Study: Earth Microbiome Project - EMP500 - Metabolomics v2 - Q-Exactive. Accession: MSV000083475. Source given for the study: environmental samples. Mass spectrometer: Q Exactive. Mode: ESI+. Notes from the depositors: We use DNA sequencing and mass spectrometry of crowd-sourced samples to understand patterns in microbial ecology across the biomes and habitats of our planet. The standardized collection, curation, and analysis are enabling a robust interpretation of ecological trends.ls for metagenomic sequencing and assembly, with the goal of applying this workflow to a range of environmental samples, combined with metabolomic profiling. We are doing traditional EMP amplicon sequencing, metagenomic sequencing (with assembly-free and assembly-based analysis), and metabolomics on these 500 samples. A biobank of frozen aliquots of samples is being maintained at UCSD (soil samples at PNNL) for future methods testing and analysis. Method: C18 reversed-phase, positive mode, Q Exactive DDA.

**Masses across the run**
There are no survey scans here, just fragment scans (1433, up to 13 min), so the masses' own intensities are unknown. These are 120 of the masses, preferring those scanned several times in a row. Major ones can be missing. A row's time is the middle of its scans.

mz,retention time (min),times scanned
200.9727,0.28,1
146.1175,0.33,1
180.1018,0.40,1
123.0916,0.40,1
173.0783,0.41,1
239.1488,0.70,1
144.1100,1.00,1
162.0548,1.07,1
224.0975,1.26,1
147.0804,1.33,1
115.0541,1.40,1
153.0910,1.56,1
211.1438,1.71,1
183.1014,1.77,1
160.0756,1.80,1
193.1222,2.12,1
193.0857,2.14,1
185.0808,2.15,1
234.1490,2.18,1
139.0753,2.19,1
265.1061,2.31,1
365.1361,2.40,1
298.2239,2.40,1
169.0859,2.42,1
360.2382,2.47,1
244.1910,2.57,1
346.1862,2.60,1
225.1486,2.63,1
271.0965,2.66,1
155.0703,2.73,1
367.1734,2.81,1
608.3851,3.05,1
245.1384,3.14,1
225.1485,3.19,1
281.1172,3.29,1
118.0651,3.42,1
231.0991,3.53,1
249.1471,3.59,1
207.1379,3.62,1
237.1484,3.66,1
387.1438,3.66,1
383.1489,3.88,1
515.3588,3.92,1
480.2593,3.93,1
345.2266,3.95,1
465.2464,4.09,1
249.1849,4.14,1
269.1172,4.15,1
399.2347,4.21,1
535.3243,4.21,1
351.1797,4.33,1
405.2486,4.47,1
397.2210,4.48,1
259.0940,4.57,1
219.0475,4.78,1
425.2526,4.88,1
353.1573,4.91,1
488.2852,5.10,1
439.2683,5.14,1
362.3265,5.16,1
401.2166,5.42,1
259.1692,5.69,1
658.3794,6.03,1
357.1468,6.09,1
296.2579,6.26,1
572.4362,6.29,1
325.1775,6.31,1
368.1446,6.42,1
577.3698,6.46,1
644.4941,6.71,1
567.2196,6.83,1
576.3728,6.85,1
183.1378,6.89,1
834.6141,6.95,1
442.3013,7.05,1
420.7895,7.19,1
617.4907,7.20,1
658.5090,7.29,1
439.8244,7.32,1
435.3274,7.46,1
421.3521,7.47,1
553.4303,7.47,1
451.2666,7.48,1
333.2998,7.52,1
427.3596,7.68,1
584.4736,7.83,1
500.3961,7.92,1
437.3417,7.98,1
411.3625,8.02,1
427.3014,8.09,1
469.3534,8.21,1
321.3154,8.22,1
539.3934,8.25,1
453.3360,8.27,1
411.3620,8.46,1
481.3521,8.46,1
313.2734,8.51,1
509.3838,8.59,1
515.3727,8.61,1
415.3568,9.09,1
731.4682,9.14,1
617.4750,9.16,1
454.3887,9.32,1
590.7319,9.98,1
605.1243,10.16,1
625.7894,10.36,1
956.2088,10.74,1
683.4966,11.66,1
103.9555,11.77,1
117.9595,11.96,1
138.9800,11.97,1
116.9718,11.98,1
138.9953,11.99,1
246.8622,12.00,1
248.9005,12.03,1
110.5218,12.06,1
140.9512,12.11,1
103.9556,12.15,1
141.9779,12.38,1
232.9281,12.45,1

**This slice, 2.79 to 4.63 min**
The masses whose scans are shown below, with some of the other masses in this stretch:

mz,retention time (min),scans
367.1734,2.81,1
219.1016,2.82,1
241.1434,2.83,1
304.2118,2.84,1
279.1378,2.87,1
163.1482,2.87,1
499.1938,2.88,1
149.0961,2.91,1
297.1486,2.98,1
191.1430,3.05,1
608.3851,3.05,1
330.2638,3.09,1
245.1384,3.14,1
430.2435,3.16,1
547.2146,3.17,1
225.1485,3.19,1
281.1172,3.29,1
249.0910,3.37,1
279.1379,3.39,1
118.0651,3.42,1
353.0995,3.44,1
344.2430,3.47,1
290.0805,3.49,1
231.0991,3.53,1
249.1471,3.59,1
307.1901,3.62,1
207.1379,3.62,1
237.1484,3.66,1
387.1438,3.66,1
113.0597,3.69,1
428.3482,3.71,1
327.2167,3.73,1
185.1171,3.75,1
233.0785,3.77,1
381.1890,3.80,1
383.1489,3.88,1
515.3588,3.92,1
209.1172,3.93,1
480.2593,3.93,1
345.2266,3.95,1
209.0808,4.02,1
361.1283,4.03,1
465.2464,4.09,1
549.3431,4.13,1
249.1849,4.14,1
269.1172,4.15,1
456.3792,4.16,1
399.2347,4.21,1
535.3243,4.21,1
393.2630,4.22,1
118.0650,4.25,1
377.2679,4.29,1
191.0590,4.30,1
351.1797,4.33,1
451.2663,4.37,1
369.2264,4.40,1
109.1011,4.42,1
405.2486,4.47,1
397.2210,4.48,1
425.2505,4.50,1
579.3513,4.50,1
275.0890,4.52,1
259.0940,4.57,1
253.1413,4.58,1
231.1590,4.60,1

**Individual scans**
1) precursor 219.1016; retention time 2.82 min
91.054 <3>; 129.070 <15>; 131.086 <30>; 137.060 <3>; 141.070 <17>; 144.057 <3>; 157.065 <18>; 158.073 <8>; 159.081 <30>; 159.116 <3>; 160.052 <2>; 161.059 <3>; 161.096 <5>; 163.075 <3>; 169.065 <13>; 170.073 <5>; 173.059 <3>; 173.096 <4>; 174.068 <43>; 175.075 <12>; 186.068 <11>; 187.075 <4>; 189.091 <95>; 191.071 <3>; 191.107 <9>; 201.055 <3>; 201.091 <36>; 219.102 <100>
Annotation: Ion formula C13H15O3+; adduct and structure open. (p = 1.00).
Assigned peaks:
129.070 C10H9+ (loss of C3H6O3)
131.086 C10H11+ (loss of C3H4O3)
141.070 C11H9+ (loss of C2H6O3)
157.065 C11H9O+ (loss of C2H6O2)
159.081 C11H11O+ (loss of C2H4O2)
161.096 C11H13O+ (loss of C2H2O2)
169.065 C12H9O+
173.096 C12H13O+ (loss of CH2O2)
174.068 C11H10O2+•
175.075 C11H11O2+ (loss of C2H4O)
186.068 C12H10O2+•
187.075 C12H11O2+ (loss of CH4O)
189.091 C12H13O2+ (loss of CH2O)
191.107 C12H15O2+ (loss of CO)
201.091 C13H13O2+ (loss of H2O)
219.102 C13H15O3+ precursor

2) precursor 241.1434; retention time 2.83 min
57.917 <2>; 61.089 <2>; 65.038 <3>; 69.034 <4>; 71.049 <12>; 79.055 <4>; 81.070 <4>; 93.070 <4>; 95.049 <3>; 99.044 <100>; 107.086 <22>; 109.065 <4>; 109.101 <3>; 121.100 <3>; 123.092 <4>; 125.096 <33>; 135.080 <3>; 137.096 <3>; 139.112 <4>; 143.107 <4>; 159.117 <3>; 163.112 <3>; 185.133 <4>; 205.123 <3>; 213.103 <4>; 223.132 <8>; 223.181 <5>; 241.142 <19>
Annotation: Ion C13H21O4+, likely [M+H]+ of C13H20O4; structure open. (p = 0.82).
Ranked candidates for C13H20O4 [M+H]+:
6,6-dimethylundecane-2,5,7,10-tetrone, CC(=O)CCC(=O)C(C)(C)C(=O)CCC(C)=O (in silico) (13%)
tridecane-2,5,9,12-tetrone, CC(=O)CCC(=O)CCCC(=O)CCC(C)=O (8%)
CC12CCC3(OO1)C(C)(C)CCC(=O)C3(C)O2 (3%)
not listed (76%)
Assigned peaks:
71.049 C4H7O+
81.070 C6H9+
99.044 C5H7O2+
107.086 C8H11+
125.096 C8H13O+
139.112 C9H15O+
143.107 C8H15O2+ (loss of C5H6O2)
241.142 C13H21O4+ precursor

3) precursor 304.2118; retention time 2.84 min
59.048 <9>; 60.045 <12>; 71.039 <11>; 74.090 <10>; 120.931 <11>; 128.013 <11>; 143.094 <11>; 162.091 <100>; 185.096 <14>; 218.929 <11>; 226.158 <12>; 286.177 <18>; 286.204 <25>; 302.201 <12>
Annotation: Tentative composition C15H30NO5+. (p = 0.70).
Assigned peaks:
60.045 C2H6NO+
162.091 C10H12NO+

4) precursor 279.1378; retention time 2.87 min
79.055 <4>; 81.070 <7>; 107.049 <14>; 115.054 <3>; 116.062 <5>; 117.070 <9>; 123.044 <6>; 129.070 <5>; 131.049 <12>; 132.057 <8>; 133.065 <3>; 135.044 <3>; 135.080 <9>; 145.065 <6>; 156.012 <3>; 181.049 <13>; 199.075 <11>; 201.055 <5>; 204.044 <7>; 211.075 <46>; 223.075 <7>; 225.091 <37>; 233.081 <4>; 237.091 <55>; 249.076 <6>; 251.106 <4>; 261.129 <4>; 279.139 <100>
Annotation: Ion formula C19H19O2+; adduct and structure open. (p = 0.96).
Assigned peaks:
79.055 C6H7+
81.070 C6H9+
107.049 C7H7O+
115.054 C9H7+
117.070 C9H9+
123.044 C7H7O2+
129.070 C10H9+
131.049 C9H7O+
132.057 C9H8O+•
133.065 C9H9O+
135.044 C8H7O2+
135.080 C9H11O+
145.065 C10H9O+
199.075 C13H11O2+ (loss of C6H8)
211.075 C14H11O2+ (loss of C5H8)
223.075 C15H11O2+ (loss of C4H8)
225.091 C15H13O2+ (loss of C4H6)
237.091 C16H13O2+ (loss of C3H6)
251.106 C17H15O2+ (loss of C2H4)
279.139 C19H19O2+ precursor

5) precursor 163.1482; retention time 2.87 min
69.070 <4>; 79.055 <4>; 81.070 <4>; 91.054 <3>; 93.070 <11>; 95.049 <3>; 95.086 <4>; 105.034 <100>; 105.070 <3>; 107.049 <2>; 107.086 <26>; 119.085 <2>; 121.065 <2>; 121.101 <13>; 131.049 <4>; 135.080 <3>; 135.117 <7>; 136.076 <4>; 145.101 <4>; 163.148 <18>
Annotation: Tentative composition C12H19+.

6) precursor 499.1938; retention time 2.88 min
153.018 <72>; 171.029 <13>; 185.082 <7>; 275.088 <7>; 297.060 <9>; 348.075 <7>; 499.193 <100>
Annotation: Ion C25H32NaO9+, likely [M+Na]+ of C25H32O9; structure open. (p = 0.92).
Assigned peaks:
153.018 C7H5O4+
171.029 C7H7O5+
185.082 C9H13O4+
275.088 C13H16NaO5+
297.060 C13H13O8+
499.193 C25H32NaO9+ precursor

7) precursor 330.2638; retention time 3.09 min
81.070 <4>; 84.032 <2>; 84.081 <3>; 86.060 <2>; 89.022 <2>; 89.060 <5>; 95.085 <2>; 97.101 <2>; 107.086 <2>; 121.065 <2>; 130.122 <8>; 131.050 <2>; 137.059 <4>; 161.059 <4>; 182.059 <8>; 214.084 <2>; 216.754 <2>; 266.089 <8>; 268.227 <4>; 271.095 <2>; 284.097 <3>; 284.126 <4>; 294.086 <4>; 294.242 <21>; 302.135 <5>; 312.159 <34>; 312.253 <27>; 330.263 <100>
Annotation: Ion formula C18H36NO4+; adduct and structure open. (p = 0.95).
Assigned peaks:
81.070 C6H9+
84.081 C5H10N+
86.060 C4H8NO+
89.022 C3H5O3+
95.085 C7H11+
97.101 C7H13+
107.086 C8H11+
121.065 C8H9O+
130.122 C7H16NO+
131.050 C9H7O+
137.059 C8H9O2+
268.227 C16H30NO2+ (loss of C2H6O2)
294.242 C18H32NO2+ (loss of 2 H2O)
312.253 C18H34NO3+ (loss of H2O)
330.263 C18H36NO4+ precursor

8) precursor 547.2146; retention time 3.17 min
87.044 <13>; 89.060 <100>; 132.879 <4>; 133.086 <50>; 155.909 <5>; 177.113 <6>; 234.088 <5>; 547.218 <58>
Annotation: Tentative formulas, best first: C26H36NaO11+, score 0.60. The first would be C26H36O11 as [M+Na]+. Under C26H36NaO11+: assigned product ions: 177.113 C8H17O4+, 133.086 C6H13O3+, 89.060 C4H9O2+, 87.044 C4H7O2+.

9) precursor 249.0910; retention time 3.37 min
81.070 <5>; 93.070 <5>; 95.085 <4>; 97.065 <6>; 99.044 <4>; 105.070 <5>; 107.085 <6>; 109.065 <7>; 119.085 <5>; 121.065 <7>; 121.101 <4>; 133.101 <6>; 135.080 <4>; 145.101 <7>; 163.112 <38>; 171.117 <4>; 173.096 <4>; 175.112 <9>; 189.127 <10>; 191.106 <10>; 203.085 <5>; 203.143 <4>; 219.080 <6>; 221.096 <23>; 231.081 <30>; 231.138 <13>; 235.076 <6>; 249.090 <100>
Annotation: Ion formula C17H13O2+; adduct and structure open.

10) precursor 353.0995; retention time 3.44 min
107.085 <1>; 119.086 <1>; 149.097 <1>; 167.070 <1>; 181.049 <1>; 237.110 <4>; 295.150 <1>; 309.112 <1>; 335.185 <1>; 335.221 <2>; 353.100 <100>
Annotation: Ion formula C18H18NaO6+; adduct and structure open. Another ion of the same compound would help confirm this.

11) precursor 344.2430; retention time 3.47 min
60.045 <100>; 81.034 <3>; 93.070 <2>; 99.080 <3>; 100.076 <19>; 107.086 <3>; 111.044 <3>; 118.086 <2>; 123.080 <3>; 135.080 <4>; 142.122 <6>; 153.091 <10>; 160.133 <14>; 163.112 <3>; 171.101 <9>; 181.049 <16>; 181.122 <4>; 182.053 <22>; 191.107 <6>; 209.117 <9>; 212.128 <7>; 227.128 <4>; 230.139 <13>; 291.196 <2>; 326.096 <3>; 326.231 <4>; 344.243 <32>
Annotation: Tentative composition C18H34NO5+. (p = 0.54).
Assigned peaks:
60.045 C2H6NO+
100.076 C5H10NO+
135.080 C9H11O+
142.122 C8H16NO+
153.091 C9H13O2+
160.133 C8H18NO2+
171.101 C9H15O3+
181.049 C9H9O4+
181.122 C11H17O2+
212.128 C11H18NO3+
227.128 C12H19O4+
230.139 C11H20NO4+
344.243 C18H34NO5+ precursor

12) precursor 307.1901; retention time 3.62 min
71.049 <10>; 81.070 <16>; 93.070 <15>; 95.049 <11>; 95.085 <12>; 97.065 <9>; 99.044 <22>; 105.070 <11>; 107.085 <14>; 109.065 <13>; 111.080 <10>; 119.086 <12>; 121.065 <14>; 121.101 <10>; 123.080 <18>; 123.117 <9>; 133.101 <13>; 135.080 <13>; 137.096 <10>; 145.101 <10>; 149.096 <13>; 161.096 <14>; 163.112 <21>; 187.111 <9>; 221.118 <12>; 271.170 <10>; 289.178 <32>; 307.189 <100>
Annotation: Ion formula C18H27O4+; adduct and structure open. (p = 0.97).
Assigned peaks:
71.049 C4H7O+
81.070 C6H9+
93.070 C7H9+
95.049 C6H7O+
95.085 C7H11+
97.065 C6H9O+
99.044 C5H7O2+
105.070 C8H9+
107.085 C8H11+
109.065 C7H9O+
111.080 C7H11O+
119.086 C9H11+
121.065 C8H9O+
121.101 C9H13+
123.080 C8H11O+
123.117 C9H15+
133.101 C10H13+
135.080 C9H11O+
137.096 C9H13O+
145.101 C11H13+
149.096 C10H13O+
161.096 C11H13O+
163.112 C11H15O+
187.111 C13H15O+
221.118 C13H17O3+ (loss of C5H10O)
271.170 C18H23O2+ (loss of 2 H2O)
307.189 C18H27O4+ precursor

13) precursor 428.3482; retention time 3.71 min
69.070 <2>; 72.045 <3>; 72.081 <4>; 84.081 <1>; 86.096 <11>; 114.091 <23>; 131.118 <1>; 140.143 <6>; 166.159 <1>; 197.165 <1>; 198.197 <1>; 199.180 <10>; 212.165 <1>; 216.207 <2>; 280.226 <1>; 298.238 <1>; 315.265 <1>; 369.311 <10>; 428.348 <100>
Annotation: Ion C23H46N3O4+, likely [M+H]+ of C23H45N3O4; structure open. (p = 0.87).
Ranked candidates for C23H45N3O4 [M+H]+:
CC(=O)NCCCCNCCCCCNC(=O)CCCCCCCCCCC(=O)O (in silico) (15%)
not listed (85%)
Assigned peaks:
69.070 C5H9+
72.045 C3H6NO+
72.081 C4H10N+
84.081 C5H10N+
86.096 C5H12N+
114.091 C6H12NO+
140.143 C9H18N+
199.180 C11H23N2O+
212.165 C12H22NO2+
216.207 C11H26N3O+
280.226 C17H30NO2+
369.311 C21H41N2O3+ (loss of C2H5NO)
428.348 C23H46N3O4+ precursor

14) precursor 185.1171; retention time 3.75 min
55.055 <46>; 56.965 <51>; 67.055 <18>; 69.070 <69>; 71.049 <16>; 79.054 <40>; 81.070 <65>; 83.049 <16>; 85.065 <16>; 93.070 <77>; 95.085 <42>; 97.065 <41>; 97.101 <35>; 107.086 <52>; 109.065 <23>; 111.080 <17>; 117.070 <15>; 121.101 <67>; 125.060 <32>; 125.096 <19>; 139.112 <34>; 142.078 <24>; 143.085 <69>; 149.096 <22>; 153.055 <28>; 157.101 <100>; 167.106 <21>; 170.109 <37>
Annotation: Ion formula C10H17O3+; adduct and structure open. (p = 1.00).
Ranked candidates:
Sebacic acid, O=C(O)CCCCCCCCC(=O)O as [M+H-H2O]+ (28%)
oxacycloundecane-2,4-dione, O=C1CCCCCCCOC(=O)C1 as [M+H]+ (9%)
oxacycloundecane-2,3-dione, O=C1CCCCCCCCOC1=O as [M+H]+ (3%)
not listed (60%)
Assigned peaks:
55.055 C4H7+
67.055 C5H7+
69.070 C5H9+
71.049 C4H7O+
79.054 C6H7+
81.070 C6H9+
83.049 C5H7O+
85.065 C5H9O+
93.070 C7H9+ (loss of C3H8O3)
95.085 C7H11+ (loss of C3H6O3)
97.065 C6H9O+ (loss of C4H8O2)
97.101 C7H13+ (loss of C3H4O3)
107.086 C8H11+ (loss of C2H6O3)
109.065 C7H9O+ (loss of C3H8O2)
111.080 C7H11O+ (loss of C3H6O2)
117.070 C9H9+
121.101 C9H13+ (loss of CH2O2 + H2O)
125.060 C7H9O2+ (loss of C3H8O)
125.096 C8H13O+ (loss of C2H4O2)
139.112 C9H15O+ (loss of CH2O2)
149.096 C10H13O+ (loss of 2 H2O)
167.106 C10H15O2+ (loss of H2O)

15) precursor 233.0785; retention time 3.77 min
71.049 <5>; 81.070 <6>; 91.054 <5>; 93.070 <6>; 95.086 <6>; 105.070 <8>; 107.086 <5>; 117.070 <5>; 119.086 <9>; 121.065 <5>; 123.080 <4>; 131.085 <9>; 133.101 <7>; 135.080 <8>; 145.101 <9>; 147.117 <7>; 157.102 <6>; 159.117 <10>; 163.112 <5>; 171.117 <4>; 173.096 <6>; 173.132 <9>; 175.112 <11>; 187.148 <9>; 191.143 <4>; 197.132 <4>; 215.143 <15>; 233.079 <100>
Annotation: Ion C11H14NaO4+, likely [M+Na]+ of C11H14O4; structure open. (p = 0.73).
Assigned peaks:
71.049 C4H7O+
81.070 C6H9+
91.054 C7H7+
93.070 C7H9+
95.086 C7H11+
105.070 C8H9+
107.086 C8H11+
117.070 C9H9+
119.086 C9H11+
121.065 C8H9O+
123.080 C8H11O+
131.085 C10H11+
135.080 C9H11O+ (loss of C2H3NaO3)
233.079 C11H14NaO4+ precursor

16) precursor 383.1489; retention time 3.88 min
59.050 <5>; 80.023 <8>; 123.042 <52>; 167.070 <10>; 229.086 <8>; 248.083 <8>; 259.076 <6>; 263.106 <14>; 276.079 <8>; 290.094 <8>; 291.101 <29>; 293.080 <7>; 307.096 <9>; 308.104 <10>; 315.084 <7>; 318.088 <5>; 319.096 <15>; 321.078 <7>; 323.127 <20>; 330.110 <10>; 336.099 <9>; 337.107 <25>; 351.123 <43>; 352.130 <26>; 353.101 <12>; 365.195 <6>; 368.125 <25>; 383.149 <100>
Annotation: Ion formula C22H23O6+; adduct and structure open. (p = 1.00).
Assigned peaks:
59.050 C3H7O+
167.070 C9H11O3+
229.086 C14H13O3+
248.083 C17H12O2+•
263.106 C18H15O2+
276.079 C18H12O3+•
290.094 C19H14O3+•
291.101 C19H15O3+ (loss of C3H8O3)
293.080 C18H13O4+ (loss of C4H10O2)
307.096 C19H15O4+ (loss of C3H8O2)
308.104 C19H16O4+•
318.088 C20H14O4+•
319.096 C20H15O4+
323.127 C20H19O4+ (loss of C2H4O2)
330.110 C18H18O6+•
336.099 C20H16O5+•
337.107 C20H17O5+ (loss of C2H6O)
351.123 C21H19O5+ (loss of CH4O)
352.130 C21H20O5+•
353.101 C20H17O6+ (loss of C2H6)
368.125 C21H20O6+•
383.149 C22H23O6+ precursor

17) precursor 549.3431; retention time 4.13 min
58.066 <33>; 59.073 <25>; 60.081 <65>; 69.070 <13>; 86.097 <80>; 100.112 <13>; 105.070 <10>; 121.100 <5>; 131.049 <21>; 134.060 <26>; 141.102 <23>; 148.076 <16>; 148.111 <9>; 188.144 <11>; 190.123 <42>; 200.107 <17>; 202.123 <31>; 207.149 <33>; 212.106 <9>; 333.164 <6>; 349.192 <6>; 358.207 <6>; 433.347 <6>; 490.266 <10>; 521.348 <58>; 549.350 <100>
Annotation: Precursor loses CO to 521.348. Small ions: 141.102 C7H13N2O+, 105.070 C8H9+, 100.112 C6H14N+, 86.097 C5H12N+, 69.070 C5H9+, 60.081 C3H10N+, 58.066 C3H8N+. Often a marker: 86.097 (leucine or isoleucine immonium); isomers are possible. Tentative formulas, best first: C32H45N4O4+, score 0.17.

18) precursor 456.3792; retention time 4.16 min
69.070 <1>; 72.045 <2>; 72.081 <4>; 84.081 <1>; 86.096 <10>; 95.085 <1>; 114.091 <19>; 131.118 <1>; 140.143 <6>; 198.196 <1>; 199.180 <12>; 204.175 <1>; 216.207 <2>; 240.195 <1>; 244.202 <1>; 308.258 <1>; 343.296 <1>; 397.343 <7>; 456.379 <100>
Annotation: Ion C25H50N3O4+, likely [M+H]+ of C25H49N3O4; structure open. (p = 0.77).
Ranked candidates for C25H49N3O4 [M+H]+:
CC(=O)NCCCCNCCCCCNC(=O)CCCCCCCCCCCCC(=O)O (in silico) (21%)
not listed (79%)
Assigned peaks:
69.070 C5H9+
72.045 C3H6NO+
72.081 C4H10N+
84.081 C5H10N+
86.096 C5H12N+
114.091 C6H12NO+
131.118 C6H15N2O+
140.143 C9H18N+
199.180 C11H23N2O+
216.207 C11H26N3O+
308.258 C19H34NO2+
397.343 C23H45N2O3+ (loss of C2H5NO)
456.379 C25H50N3O4+ precursor

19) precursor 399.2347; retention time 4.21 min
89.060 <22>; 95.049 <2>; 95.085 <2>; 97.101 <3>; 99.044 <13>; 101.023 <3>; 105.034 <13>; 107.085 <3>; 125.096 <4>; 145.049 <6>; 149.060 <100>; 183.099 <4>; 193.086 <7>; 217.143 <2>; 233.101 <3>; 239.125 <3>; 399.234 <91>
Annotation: Ion C19H36NaO7+, likely [M+Na]+ of C19H36O7; structure open. This scan alone may not settle the call. (p = 0.72).
Assigned peaks:
89.060 C4H9O2+
99.044 C5H7O2+
105.034 C7H5O+
145.049 C6H9O4+
149.060 C9H9O2+
193.086 C11H13O3+
399.234 C19H36NaO7+ precursor

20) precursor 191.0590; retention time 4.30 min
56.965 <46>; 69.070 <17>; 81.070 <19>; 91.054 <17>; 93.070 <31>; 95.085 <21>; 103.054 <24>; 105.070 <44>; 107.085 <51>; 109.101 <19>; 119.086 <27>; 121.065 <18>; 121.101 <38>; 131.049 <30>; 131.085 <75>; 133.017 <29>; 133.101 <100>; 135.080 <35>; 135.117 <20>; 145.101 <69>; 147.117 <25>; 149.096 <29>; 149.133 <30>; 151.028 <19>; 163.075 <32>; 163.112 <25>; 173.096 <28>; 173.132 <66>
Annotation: Small ions: 121.065 C8H9O+, 81.070 C6H9+, 69.070 C5H9+.

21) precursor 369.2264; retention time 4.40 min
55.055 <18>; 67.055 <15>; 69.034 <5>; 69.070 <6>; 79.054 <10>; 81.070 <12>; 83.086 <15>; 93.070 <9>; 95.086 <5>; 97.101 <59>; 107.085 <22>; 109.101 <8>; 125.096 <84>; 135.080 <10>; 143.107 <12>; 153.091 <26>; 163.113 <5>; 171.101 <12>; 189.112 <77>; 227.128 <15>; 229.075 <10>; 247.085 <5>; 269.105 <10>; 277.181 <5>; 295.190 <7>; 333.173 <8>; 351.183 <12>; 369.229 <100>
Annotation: Tentative composition C20H33O6+. Another ion of the same compound would help confirm this. (p = 0.83).
Assigned peaks:
55.055 C4H7+
67.055 C5H7+
69.034 C4H5O+
69.070 C5H9+
79.054 C6H7+
81.070 C6H9+
83.086 C6H11+
93.070 C7H9+
95.086 C7H11+
97.101 C7H13+
107.085 C8H11+
109.101 C8H13+
125.096 C8H13O+
135.080 C9H11O+
143.107 C8H15O2+
153.091 C9H13O2+
163.113 C11H15O+
171.101 C9H15O3+
189.112 C9H17O4+
227.128 C12H19O4+
295.190 C17H27O4+ (loss of C3H6O2)
369.229 C20H33O6+ precursor

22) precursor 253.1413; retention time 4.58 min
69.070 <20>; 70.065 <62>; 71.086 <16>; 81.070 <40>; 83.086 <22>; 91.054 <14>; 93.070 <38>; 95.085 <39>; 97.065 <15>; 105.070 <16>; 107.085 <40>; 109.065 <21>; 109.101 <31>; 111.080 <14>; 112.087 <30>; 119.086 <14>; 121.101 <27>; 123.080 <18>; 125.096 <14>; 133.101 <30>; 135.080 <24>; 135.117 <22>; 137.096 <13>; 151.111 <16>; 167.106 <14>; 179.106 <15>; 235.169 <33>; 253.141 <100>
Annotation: Small ions: 151.111 C10H15O+, 137.096 C9H13O+, 135.117 C10H15+, 125.096 C8H13O+, 121.101 C9H13+, 112.087 C5H10N3+, 111.080 C7H11O+, 109.101 C8H13+, 97.065 C6H9O+, 95.085 C7H11+, 83.086 C6H11+, 81.070 C6H9+, 71.086 C5H11+, 70.065 C4H8N+, 69.070 C5H9+. Often a marker: 70.065 (proline immonium); isomers are possible. Tentative formulas, best first: C10H17N6O2+, score 0.40.

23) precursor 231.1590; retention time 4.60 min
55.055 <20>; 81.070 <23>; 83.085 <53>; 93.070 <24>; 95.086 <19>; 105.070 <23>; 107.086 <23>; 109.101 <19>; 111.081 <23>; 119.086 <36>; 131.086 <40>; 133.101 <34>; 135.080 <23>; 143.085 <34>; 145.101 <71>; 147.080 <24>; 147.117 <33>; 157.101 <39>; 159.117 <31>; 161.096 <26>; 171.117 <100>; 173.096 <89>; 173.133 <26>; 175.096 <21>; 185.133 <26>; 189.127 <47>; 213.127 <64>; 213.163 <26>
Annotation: Ion C12H23O4+, likely [M+H]+ of C12H22O4; structure open. This scan alone may not settle the call. (p = 0.87).
Assigned peaks:
55.055 C4H7+
81.070 C6H9+
83.085 C6H11+
93.070 C7H9+
95.086 C7H11+
105.070 C8H9+
107.086 C8H11+
109.101 C8H13+
111.081 C7H11O+
119.086 C9H11+
131.086 C10H11+
133.101 C10H13+
135.080 C9H11O+
143.085 C11H11+
145.101 C11H13+
147.080 C10H11O+
147.117 C11H15+
159.117 C12H15+
161.096 C11H13O+
175.096 C8H15O4+ (loss of C4H8)

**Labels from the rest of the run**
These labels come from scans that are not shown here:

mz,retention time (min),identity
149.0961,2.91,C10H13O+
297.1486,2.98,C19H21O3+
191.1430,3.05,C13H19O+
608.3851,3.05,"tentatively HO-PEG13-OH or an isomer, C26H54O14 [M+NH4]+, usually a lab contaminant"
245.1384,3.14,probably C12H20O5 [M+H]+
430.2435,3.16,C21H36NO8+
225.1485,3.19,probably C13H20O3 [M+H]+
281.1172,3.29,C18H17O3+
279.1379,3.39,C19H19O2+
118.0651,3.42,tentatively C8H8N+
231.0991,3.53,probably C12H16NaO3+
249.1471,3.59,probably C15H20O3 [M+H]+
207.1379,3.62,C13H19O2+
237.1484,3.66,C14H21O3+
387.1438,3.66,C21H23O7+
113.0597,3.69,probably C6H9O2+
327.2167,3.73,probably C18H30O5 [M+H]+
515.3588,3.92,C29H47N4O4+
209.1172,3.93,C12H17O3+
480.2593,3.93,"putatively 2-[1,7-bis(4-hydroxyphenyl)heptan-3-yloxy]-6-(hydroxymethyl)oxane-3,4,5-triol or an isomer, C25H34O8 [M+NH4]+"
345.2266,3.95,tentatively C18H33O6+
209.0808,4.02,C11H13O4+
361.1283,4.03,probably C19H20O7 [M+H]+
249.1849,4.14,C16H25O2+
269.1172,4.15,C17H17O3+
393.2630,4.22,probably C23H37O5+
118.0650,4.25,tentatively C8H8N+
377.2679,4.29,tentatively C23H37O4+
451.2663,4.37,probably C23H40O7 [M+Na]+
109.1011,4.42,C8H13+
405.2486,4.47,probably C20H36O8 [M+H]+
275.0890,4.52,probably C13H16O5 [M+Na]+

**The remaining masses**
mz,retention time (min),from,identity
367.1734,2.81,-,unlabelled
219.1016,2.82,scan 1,C13H15O3+
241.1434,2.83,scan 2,probably C13H20O4 [M+H]+
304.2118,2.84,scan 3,tentatively C15H30NO5+
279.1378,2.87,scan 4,C19H19O2+
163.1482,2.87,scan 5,tentatively C12H19+
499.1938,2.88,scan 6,probably C25H32O9 [M+Na]+
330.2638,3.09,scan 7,C18H36NO4+
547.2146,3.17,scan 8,unlabelled
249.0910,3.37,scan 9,probably C17H13O2+
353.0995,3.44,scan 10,probably C18H18NaO6+
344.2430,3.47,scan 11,tentatively C18H34NO5+
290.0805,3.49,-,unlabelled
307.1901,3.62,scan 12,C18H27O4+
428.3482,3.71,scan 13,probably C23H45N3O4 [M+H]+
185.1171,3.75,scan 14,C10H17O3+
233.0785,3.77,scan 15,probably C11H14O4 [M+Na]+
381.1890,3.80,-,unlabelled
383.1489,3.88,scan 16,C22H23O6+
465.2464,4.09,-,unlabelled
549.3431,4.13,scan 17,unlabelled
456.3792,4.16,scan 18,probably C25H49N3O4 [M+H]+
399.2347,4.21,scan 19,probably C19H36O7 [M+Na]+
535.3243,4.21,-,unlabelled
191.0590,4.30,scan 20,unlabelled
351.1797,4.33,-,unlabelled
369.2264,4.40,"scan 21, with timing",probably [M+H-2H2O]+ of the molecule that gives 405.2486 (C20H36O8)
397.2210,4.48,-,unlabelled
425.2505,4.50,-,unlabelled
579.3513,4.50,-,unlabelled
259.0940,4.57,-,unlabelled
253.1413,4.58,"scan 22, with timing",probably [M+Na]+ of the molecule that gives 231.1590 (C12H22O4)
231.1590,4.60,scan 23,probably C12H22O4 [M+H]+

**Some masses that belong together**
- At 4.47 min, 2 masses probably come from one molecule, C20H36O8: 405.2486 [M+H]+ and 369.2264 [M+H-2H2O]+.
- At 4.60 min, 2 masses probably come from one molecule, C12H22O4: 231.1590 [M+H]+ and 253.1413 [M+Na]+.